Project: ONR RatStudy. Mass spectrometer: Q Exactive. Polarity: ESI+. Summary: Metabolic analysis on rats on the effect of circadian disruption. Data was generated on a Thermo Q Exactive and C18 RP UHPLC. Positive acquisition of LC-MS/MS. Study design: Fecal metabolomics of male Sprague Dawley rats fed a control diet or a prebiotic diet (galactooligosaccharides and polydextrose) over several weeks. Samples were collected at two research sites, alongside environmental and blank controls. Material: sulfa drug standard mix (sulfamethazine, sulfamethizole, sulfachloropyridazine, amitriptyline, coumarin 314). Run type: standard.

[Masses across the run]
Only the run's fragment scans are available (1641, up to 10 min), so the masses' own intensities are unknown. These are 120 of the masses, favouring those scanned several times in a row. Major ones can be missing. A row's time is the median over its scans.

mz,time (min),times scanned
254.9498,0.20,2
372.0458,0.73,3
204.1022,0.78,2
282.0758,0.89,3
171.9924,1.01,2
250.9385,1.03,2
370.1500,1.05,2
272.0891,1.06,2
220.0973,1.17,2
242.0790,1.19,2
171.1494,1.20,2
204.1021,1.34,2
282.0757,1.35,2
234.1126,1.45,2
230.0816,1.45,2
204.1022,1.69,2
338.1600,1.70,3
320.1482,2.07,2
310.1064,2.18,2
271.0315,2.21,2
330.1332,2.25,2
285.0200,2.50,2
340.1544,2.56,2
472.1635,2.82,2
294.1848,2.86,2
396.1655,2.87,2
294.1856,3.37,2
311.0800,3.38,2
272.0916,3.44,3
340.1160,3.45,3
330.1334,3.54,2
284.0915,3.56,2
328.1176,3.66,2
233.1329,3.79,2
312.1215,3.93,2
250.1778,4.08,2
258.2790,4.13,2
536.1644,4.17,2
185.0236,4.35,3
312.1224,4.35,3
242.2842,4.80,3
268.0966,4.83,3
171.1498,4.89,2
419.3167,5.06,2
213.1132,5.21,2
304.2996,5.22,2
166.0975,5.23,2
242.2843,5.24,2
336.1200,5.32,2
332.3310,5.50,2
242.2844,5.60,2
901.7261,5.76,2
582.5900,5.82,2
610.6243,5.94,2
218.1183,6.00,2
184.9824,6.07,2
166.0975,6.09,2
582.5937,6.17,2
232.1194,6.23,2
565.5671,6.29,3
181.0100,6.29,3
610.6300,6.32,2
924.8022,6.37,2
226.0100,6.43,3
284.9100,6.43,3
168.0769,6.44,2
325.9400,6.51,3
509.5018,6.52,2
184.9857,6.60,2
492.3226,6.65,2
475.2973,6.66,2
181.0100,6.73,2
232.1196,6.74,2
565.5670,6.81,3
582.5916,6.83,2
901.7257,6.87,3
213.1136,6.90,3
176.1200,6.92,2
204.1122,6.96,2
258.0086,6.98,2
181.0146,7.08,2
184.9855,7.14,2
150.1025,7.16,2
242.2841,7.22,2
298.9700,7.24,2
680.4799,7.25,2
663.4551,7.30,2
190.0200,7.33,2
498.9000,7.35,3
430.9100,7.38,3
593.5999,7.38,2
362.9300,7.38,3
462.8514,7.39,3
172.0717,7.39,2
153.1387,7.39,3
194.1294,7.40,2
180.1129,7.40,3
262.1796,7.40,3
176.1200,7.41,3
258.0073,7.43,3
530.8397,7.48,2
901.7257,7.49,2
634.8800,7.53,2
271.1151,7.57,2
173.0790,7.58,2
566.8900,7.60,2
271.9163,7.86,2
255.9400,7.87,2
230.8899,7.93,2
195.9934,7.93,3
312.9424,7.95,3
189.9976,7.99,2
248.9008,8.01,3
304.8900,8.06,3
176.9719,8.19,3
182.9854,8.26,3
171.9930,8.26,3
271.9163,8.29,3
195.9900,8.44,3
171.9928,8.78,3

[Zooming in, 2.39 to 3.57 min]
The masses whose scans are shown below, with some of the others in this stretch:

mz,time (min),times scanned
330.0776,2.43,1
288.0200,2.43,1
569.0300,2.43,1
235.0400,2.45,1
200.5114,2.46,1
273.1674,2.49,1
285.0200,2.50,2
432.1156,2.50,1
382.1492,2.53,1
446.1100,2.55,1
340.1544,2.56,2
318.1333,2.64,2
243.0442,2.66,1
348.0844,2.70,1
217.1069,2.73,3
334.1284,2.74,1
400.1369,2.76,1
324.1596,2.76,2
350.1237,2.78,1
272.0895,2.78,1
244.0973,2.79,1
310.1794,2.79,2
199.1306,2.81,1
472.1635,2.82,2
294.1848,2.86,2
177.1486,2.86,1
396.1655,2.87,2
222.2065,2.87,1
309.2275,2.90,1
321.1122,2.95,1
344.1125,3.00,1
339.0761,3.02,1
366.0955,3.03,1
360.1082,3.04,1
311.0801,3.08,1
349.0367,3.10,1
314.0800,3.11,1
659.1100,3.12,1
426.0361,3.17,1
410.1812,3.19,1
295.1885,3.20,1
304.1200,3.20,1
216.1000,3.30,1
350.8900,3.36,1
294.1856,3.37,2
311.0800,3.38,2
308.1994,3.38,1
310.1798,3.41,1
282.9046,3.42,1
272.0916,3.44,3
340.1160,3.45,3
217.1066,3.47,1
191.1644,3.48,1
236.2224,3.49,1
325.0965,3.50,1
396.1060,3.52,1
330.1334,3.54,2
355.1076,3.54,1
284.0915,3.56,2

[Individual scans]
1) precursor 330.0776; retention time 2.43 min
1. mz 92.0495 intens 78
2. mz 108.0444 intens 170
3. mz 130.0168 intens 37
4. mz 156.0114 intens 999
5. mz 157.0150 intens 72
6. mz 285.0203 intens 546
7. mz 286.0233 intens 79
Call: Precursor loses C2H7N to 285.0203. Low-mass fragments fit 92.0495 C6H6N+. Tentative formulas, best first: C14H18Cl2N3O2+ 0.41.

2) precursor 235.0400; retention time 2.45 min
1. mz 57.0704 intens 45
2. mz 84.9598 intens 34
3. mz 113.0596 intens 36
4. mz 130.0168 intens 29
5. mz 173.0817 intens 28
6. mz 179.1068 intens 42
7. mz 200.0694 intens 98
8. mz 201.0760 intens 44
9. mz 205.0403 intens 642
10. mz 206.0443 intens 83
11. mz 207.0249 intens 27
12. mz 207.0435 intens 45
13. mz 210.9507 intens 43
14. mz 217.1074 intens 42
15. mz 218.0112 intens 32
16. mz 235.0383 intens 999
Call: Ion formula probably C10H8ClN4O+. This spectrum alone may not be enough to confirm it.

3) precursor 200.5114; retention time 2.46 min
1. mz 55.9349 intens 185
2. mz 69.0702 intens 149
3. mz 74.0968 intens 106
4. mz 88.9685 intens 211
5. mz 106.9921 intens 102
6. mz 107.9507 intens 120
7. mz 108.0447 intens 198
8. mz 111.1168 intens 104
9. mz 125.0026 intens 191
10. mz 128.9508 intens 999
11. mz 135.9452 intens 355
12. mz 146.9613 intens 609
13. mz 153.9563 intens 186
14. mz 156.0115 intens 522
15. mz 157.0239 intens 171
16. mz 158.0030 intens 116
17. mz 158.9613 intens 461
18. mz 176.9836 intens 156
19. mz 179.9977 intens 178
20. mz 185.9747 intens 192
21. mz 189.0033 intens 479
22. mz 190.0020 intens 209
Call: Reads as inorganic or metal-containing ion. (p = 0.80)

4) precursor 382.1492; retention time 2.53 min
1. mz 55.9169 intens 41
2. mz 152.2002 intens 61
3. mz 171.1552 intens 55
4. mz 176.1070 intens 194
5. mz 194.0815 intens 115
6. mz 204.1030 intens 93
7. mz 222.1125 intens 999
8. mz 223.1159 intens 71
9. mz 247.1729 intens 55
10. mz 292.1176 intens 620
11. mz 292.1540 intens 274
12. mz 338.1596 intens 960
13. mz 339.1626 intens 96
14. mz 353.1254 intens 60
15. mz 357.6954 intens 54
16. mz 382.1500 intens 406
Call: Ion C18H24NO8+, likely [M+H]+ of C18H23NO8; structure open. (p = 0.84).
Annotated peaks:
  176.1070 C11H14NO+
  194.0815 C10H12NO3+
  204.1030 C12H14NO2+
  222.1125 C12H16NO3+
  292.1176 C15H18NO5+
  292.1540 C16H22NO4+
  338.1596 C17H24NO6+
  353.1254 C17H21O8+
  382.1500 C18H24NO8+ (precursor)

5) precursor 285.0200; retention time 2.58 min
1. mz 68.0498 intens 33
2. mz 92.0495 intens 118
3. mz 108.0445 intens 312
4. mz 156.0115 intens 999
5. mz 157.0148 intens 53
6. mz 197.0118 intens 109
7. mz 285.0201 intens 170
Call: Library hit: Sulfachloropyridazine; C10H9ClN4O2S; [M+H]+; n1nc(Cl)ccc1NS(=O)(=O)c1ccc(N)cc1. The isomer Sulfaclozine (Nc1ccc(S(=O)(=O)Nc2cncc(Cl)n2)cc1) fits about as well. Belongs to Benzenoids > Benzene and substituted derivatives.
Annotated peaks:
  92.0495 C6H6N+
  108.0445 C6H6NO+
  156.0115 C6H6NO2S+
  285.0201 C10H10ClN4O2S+ (precursor)

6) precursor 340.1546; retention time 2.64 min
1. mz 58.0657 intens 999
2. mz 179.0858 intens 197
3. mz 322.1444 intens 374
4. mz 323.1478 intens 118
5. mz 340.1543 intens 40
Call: The ion is C20H22NO4+. (p = 0.97).
Annotated peaks:
  58.0657 C3H8N+
  179.0858 C14H11+
  322.1444 C20H20NO3+
  340.1543 C20H22NO4+ (precursor)

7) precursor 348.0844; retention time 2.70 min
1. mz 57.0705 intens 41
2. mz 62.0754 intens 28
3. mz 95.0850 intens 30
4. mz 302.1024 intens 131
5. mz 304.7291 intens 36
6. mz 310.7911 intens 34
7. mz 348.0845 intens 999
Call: Low-mass fragments fit 95.0850 C7H11+, 57.0705 C4H9+.

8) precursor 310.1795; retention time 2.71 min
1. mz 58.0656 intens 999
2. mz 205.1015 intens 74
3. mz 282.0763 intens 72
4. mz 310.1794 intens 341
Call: The ion is C20H24NO2+. (p = 1.00).
Annotated peaks:
  58.0656 C3H8N+
  205.1015 C16H13+
  310.1794 C20H24NO2+ (precursor)

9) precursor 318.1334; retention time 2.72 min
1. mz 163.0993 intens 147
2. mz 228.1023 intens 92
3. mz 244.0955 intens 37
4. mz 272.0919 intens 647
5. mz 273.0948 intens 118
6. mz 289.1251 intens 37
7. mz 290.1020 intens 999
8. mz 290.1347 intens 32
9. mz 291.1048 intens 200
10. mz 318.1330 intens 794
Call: Ion C17H20NO5+, likely [M+H]+ of C17H19NO5; structure open. (p = 0.88).
Annotated peaks:
  163.0993 C10H13NO+•
  228.1023 C14H14NO2+
  272.0919 C15H14NO4+
  290.1020 C15H16NO5+
  318.1330 C17H20NO5+ (precursor)

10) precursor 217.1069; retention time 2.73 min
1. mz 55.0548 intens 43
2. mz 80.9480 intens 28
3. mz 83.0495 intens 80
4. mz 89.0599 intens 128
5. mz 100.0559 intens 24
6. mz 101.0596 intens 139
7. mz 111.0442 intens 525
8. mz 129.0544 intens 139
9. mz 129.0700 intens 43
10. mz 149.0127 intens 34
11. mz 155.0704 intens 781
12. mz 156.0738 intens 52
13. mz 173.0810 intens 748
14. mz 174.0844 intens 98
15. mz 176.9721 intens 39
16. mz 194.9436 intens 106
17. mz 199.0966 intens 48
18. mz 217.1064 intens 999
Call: The ion is C10H17O5+. (p = 0.99).
Annotated peaks:
  55.0548 C4H7+
  83.0495 C5H7O+
  89.0599 C4H9O2+
  101.0596 C5H9O2+
  111.0442 C6H7O2+
  129.0544 C6H9O3+
  155.0704 C8H11O3+
  173.0810 C8H13O4+
  199.0966 C10H15O4+
  217.1064 C10H17O5+ (precursor)

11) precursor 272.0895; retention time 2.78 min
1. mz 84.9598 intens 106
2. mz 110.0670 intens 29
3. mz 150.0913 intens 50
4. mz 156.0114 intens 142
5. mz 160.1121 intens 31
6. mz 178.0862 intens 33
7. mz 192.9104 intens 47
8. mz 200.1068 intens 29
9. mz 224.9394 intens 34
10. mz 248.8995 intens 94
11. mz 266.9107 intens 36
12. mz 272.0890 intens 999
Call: Ion formula probably C13H15NNaO4+. This scan alone may not settle the call.

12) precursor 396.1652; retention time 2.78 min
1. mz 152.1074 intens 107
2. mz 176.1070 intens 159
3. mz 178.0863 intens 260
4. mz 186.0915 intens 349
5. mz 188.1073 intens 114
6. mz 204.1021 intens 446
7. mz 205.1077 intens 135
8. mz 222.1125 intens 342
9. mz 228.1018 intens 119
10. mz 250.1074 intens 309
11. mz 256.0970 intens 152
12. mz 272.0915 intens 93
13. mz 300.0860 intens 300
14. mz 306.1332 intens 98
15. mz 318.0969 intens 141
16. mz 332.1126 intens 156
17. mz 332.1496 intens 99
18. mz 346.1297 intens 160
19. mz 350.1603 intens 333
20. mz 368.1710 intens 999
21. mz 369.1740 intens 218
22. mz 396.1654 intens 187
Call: Ion C19H26NO8+, likely [M+H]+ of C19H25NO8; structure open. (p = 0.89).
Annotated peaks:
  152.1074 C9H14NO+
  176.1070 C11H14NO+
  178.0863 C10H12NO2+
  186.0915 C12H12NO+
  188.1073 C12H14NO+
  204.1021 C12H14NO2+
  222.1125 C12H16NO3+
  228.1018 C14H14NO2+
  250.1074 C13H16NO4+
  300.0860 C16H14NO5+
  306.1332 C16H20NO5+
  318.0969 C16H16NO6+
  332.1126 C17H18NO6+
  332.1496 C18H22NO5+
  346.1297 C18H20NO6+
  350.1603 C18H24NO6+
  368.1710 C18H26NO7+
  396.1654 C19H26NO8+ (precursor)

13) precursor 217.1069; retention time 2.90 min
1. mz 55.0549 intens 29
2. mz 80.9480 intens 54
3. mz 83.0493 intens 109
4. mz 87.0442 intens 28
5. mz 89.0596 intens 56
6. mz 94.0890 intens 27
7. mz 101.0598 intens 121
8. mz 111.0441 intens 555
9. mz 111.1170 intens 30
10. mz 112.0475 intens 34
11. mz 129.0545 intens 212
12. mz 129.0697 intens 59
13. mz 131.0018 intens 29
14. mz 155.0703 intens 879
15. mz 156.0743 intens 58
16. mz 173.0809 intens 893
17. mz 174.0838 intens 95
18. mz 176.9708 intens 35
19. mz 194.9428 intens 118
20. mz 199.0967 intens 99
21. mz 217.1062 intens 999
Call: The ion is C10H17O5+. (p = 0.99).
Annotated peaks:
  83.0493 C5H7O+
  89.0596 C4H9O2+
  101.0598 C5H9O2+
  111.0441 C6H7O2+
  129.0545 C6H9O3+
  155.0703 C8H11O3+
  173.0809 C8H13O4+
  199.0967 C10H15O4+
  217.1062 C10H17O5+ (precursor)

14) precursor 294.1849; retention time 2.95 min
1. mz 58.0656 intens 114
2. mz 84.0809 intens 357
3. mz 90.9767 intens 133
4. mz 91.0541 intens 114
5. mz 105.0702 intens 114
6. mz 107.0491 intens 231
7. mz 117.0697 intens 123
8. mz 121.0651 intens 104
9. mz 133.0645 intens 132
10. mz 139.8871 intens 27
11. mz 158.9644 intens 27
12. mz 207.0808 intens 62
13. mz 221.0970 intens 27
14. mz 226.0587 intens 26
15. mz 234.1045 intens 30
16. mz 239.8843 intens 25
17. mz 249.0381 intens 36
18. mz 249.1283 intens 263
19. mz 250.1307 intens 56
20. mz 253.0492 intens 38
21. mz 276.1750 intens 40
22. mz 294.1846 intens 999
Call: Ion C20H24NO+, likely [M+H]+ of C20H23NO; structure open. (p = 0.93). Class: Dibenzocycloheptenes.
Annotated peaks:
  58.0656 C3H8N+
  84.0809 C5H10N+
  91.0541 C7H7+
  105.0702 C8H9+
  107.0491 C7H7O+
  117.0697 C9H9+
  121.0651 C8H9O+
  133.0645 C9H9O+
  207.0808 C15H11O+
  221.0970 C16H13O+
  249.1283 C18H17O+
  276.1750 C20H22N+
  294.1846 C20H24NO+ (precursor)
Chance of each structure for C20H23NO [M+H]+:
  22% CN(C)CCC=C1c2ccccc2CCc2cc(O)ccc21
  10% CN(C)CCC=C1c2ccccc2CCc2ccc(O)cc21
  3% CN(C)CCC=C1c2ccccc2CCc2c(O)cccc21 (in silico)
  65% not listed

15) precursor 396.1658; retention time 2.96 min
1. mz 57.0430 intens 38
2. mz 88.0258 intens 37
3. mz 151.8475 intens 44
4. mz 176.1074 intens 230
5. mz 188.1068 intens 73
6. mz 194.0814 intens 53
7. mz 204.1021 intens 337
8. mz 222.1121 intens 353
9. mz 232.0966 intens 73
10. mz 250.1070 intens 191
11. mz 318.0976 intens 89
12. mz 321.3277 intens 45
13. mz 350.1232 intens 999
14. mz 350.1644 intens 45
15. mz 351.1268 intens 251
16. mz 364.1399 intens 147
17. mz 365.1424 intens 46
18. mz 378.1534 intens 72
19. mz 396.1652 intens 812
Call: The ion is C19H26NO8+. (p = 0.96).
Annotated peaks:
  176.1074 C11H14NO+
  188.1068 C12H14NO+
  194.0814 C10H12NO3+
  204.1021 C12H14NO2+
  222.1121 C12H16NO3+
  232.0966 C13H14NO3+
  250.1070 C13H16NO4+
  318.0976 C16H16NO6+
  350.1232 C17H20NO7+
  364.1399 C18H22NO7+
  378.1534 C19H24NO7+
  396.1652 C19H26NO8+ (precursor)

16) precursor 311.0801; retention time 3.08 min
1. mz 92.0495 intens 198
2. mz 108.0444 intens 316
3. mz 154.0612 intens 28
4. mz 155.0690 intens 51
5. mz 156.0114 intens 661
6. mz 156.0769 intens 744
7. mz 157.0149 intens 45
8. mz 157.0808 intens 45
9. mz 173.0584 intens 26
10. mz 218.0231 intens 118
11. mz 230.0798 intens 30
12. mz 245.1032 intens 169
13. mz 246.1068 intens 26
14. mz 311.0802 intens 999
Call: C12H14N4O4S, seen as [M+H]+. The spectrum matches Sulfadimethoxine, COc1cc(NS(=O)(=O)c2ccc(N)cc2)nc(OC)n1 (MSI level 2). The spectrum does not separate it from Sulfadoxine (COc1ncnc(NS(=O)(=O)c2ccc(N)cc2)c1OC). Class: Benzenoids > Benzene and substituted derivatives.
Annotated peaks:
  92.0495 C6H6N+
  108.0444 C6H6NO+
  154.0612 C6H8N3O2+
  156.0114 C6H6NO2S+
  156.0769 C6H10N3O2+
  218.0231 C6H8N3O4S+
  245.1032 C12H13N4O2+
  311.0802 C12H15N4O4S+ (precursor)

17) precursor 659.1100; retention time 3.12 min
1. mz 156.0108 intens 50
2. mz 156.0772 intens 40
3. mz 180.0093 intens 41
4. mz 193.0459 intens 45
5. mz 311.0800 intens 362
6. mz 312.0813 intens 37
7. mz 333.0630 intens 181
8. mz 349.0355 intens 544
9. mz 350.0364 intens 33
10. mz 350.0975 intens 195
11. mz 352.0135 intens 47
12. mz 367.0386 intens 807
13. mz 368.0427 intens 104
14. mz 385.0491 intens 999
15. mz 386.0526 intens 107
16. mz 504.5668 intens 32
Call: Appears at about the same time as scan 16, and together they fit one molecule, C12H14N4O4S, as [M+H]+ there and [2M+K]+ here. So this ion is probably C24H28KN8O8S2+.
Annotated peaks:
  156.0108 C6H6NO2S+
  156.0772 C6H10N3O2+

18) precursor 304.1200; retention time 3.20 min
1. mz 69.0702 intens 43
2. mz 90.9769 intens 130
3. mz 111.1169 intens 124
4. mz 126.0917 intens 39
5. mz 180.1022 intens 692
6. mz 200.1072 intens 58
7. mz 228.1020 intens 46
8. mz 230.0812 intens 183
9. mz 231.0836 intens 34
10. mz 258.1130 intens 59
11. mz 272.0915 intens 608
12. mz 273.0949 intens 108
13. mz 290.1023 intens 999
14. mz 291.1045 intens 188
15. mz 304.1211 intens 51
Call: The ion is C16H18NO5+. (p = 0.95).
Annotated peaks:
  69.0702 C5H9+
  180.1022 C10H14NO2+
  200.1072 C13H14NO+
  228.1020 C14H14NO2+
  230.0812 C13H12NO3+
  258.1130 C15H16NO3+
  272.0915 C15H14NO4+
  290.1023 C15H16NO5+
  304.1211 C16H18NO5+ (precursor)

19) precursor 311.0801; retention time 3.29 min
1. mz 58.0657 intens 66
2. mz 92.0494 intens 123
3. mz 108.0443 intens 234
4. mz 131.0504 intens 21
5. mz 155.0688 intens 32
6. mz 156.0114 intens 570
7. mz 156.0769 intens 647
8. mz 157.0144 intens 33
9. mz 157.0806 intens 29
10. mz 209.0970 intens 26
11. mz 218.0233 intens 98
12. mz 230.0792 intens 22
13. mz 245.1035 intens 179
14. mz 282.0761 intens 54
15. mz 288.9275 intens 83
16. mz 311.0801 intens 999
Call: [M+H]+, C12H14N4O4S, COc1cc(NS(=O)(=O)c2ccc(N)cc2)nc(OC)n1, Sulfadimethoxine [level 2] The isomer Sulfadoxine (COc1ncnc(NS(=O)(=O)c2ccc(N)cc2)c1OC) fits about as well. Class: Benzene and substituted derivatives.
Annotated peaks:
  92.0494 C6H6N+
  108.0443 C6H6NO+
  156.0114 C6H6NO2S+
  156.0769 C6H10N3O2+
  218.0233 C6H8N3O4S+
  245.1035 C12H13N4O2+
  311.0801 C12H15N4O4S+ (precursor)

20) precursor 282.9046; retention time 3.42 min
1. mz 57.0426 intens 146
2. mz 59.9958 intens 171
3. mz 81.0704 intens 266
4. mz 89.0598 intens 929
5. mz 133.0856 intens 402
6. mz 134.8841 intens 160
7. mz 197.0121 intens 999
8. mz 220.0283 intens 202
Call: Low-mass fragments fit 81.0704 C6H9+.

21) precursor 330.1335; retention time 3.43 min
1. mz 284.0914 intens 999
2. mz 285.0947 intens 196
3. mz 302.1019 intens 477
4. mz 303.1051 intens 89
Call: Ion C18H20NO5+, likely [M+H]+ of C18H19NO5; structure open. (p = 0.98).
Annotated peaks:
  284.0914 C16H14NO4+
  302.1019 C16H16NO5+

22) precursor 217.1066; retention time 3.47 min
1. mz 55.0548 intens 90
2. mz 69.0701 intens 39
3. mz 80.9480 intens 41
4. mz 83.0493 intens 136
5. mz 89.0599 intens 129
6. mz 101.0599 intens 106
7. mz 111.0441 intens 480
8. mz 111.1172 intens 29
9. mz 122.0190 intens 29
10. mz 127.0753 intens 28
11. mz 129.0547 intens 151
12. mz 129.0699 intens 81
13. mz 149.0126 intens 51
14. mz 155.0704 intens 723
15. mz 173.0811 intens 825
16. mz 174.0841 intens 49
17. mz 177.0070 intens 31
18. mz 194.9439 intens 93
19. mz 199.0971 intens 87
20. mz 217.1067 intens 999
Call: The ion is C10H17O5+. (p = 0.99).
Annotated peaks:
  55.0548 C4H7+
  69.0701 C5H9+
  83.0493 C5H7O+
  89.0599 C4H9O2+
  101.0599 C5H9O2+
  111.0441 C6H7O2+
  129.0547 C6H9O3+
  155.0704 C8H11O3+
  173.0811 C8H13O4+
  199.0971 C10H15O4+
  217.1067 C10H17O5+ (precursor)

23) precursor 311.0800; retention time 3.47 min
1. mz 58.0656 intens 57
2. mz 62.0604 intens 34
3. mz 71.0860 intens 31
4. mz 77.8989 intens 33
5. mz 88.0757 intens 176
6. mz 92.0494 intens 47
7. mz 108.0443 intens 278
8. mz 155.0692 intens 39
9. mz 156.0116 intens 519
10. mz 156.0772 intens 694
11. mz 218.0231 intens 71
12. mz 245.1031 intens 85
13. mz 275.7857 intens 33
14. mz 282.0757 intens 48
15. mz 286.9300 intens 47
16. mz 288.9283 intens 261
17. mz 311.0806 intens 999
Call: Tentative: Sulfadimethoxine (C12H14N4O4S, [M+H]+), COc1cc(NS(=O)(=O)c2ccc(N)cc2)nc(OC)n1, or a close isomer. Alternative with the same formula: Sulfadoxine (COc1ncnc(NS(=O)(=O)c2ccc(N)cc2)c1OC). Class: Benzenoids > Benzene and substituted derivatives.
Annotated peaks:
  92.0494 C6H6N+
  108.0443 C6H6NO+
  156.0116 C6H6NO2S+
  156.0772 C6H10N3O2+
  218.0231 C6H8N3O4S+
  245.1031 C12H13N4O2+
  311.0806 C12H15N4O4S+ (precursor)

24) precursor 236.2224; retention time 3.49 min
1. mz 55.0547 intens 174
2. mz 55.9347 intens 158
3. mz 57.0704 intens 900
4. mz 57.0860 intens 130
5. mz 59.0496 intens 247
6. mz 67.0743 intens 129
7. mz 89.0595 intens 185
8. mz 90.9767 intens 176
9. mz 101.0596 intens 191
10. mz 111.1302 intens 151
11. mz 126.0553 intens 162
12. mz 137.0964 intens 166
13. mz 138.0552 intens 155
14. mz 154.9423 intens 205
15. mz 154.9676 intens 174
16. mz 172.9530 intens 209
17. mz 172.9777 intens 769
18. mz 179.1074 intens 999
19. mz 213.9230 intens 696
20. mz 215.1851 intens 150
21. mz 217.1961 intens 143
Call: No confident match or formula.

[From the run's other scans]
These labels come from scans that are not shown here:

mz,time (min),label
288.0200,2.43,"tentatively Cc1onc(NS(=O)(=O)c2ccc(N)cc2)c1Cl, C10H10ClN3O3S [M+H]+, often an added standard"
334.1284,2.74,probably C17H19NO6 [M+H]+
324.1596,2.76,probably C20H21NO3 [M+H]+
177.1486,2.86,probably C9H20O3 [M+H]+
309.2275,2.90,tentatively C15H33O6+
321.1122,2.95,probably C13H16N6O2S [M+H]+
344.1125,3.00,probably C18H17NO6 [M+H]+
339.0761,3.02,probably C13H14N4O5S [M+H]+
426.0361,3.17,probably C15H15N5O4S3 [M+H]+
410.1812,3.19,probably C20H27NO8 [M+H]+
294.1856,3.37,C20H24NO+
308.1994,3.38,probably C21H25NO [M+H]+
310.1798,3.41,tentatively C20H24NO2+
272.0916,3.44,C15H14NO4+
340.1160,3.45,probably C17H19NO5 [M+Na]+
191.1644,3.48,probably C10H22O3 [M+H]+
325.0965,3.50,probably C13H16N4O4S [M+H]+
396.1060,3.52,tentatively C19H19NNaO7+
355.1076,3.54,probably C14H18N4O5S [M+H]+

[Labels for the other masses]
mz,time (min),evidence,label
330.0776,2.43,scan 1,unassigned
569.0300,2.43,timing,"probably [2M+H]+ of the molecule that gives 285.0200 (putatively Sulfachloropyridazine or an isomer), often an added standard"
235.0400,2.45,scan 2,tentatively C10H8ClN4O+
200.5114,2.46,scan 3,probably an inorganic or metal-containing ion
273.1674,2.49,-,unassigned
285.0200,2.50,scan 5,"putatively Sulfachloropyridazine or an isomer, C10H9ClN4O2S [M+H]+, often an added standard"
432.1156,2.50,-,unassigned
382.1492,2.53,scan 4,probably C18H23NO8 [M+H]+
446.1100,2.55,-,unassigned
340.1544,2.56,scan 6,C20H22NO4+
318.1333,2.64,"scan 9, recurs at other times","probably C17H19NO5 [M+H]+ (perhaps background, or a peak's tail)"
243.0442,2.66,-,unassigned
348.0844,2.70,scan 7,unassigned
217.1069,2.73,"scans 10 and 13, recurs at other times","C10H17O5+ (perhaps background, or a peak's tail)"
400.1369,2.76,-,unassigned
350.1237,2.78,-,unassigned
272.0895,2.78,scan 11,tentatively C13H15NNaO4+
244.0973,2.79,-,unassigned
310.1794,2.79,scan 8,C20H24NO2+
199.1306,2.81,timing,probably [M+Na]+ of the molecule that gives 177.1486 (C9H20O3)
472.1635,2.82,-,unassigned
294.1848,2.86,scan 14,probably C20H23NO [M+H]+
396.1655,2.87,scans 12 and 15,probably C19H25NO8 [M+H]+
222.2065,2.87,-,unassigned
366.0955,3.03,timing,probably [M+Na]+ of the molecule that gives 344.1125 (C18H17NO6)
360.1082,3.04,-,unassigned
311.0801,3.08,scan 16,"putatively Sulfadimethoxine or an isomer, C12H14N4O4S [M+H]+, often an added standard"
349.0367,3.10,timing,"probably [M+K]+ of the molecule that gives 311.0801 (putatively Sulfadimethoxine or an isomer), often an added standard"
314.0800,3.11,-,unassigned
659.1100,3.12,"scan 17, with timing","probably [2M+K]+ of the molecule that gives 311.0801 (putatively Sulfadimethoxine or an isomer), often an added standard"
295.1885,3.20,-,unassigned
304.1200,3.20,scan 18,C16H18NO5+
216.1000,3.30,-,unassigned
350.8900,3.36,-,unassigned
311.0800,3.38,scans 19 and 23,"putatively Sulfadimethoxine or an isomer, C12H14N4O4S [M+H]+, often an added standard"
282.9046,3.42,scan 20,unassigned
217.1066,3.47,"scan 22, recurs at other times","C10H17O5+ (perhaps background, or a peak's tail)"
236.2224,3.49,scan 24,unassigned
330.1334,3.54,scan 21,probably C18H19NO5 [M+H]+
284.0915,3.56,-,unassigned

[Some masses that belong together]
- At 2.50 min, 2 masses probably come from one molecule, putatively Sulfachloropyridazine or an isomer (C10H9ClN4O2S), often an added standard: 285.0200 [M+H]+ and 569.0300 [2M+H]+.
- At 2.86 min, 2 masses probably come from one molecule, C9H20O3: 177.1486 [M+H]+ and 199.1306 [M+Na]+.
- At 3.00 min, 2 masses probably come from one molecule, C18H17NO6: 344.1125 [M+H]+ and 366.0955 [M+Na]+.
- At 3.08 min, 3 masses probably come from one molecule, putatively Sulfadimethoxine or an isomer (C12H14N4O4S), often an added standard: 311.0801 [M+H]+, 349.0367 [M+K]+ and 659.1100 [2M+K]+.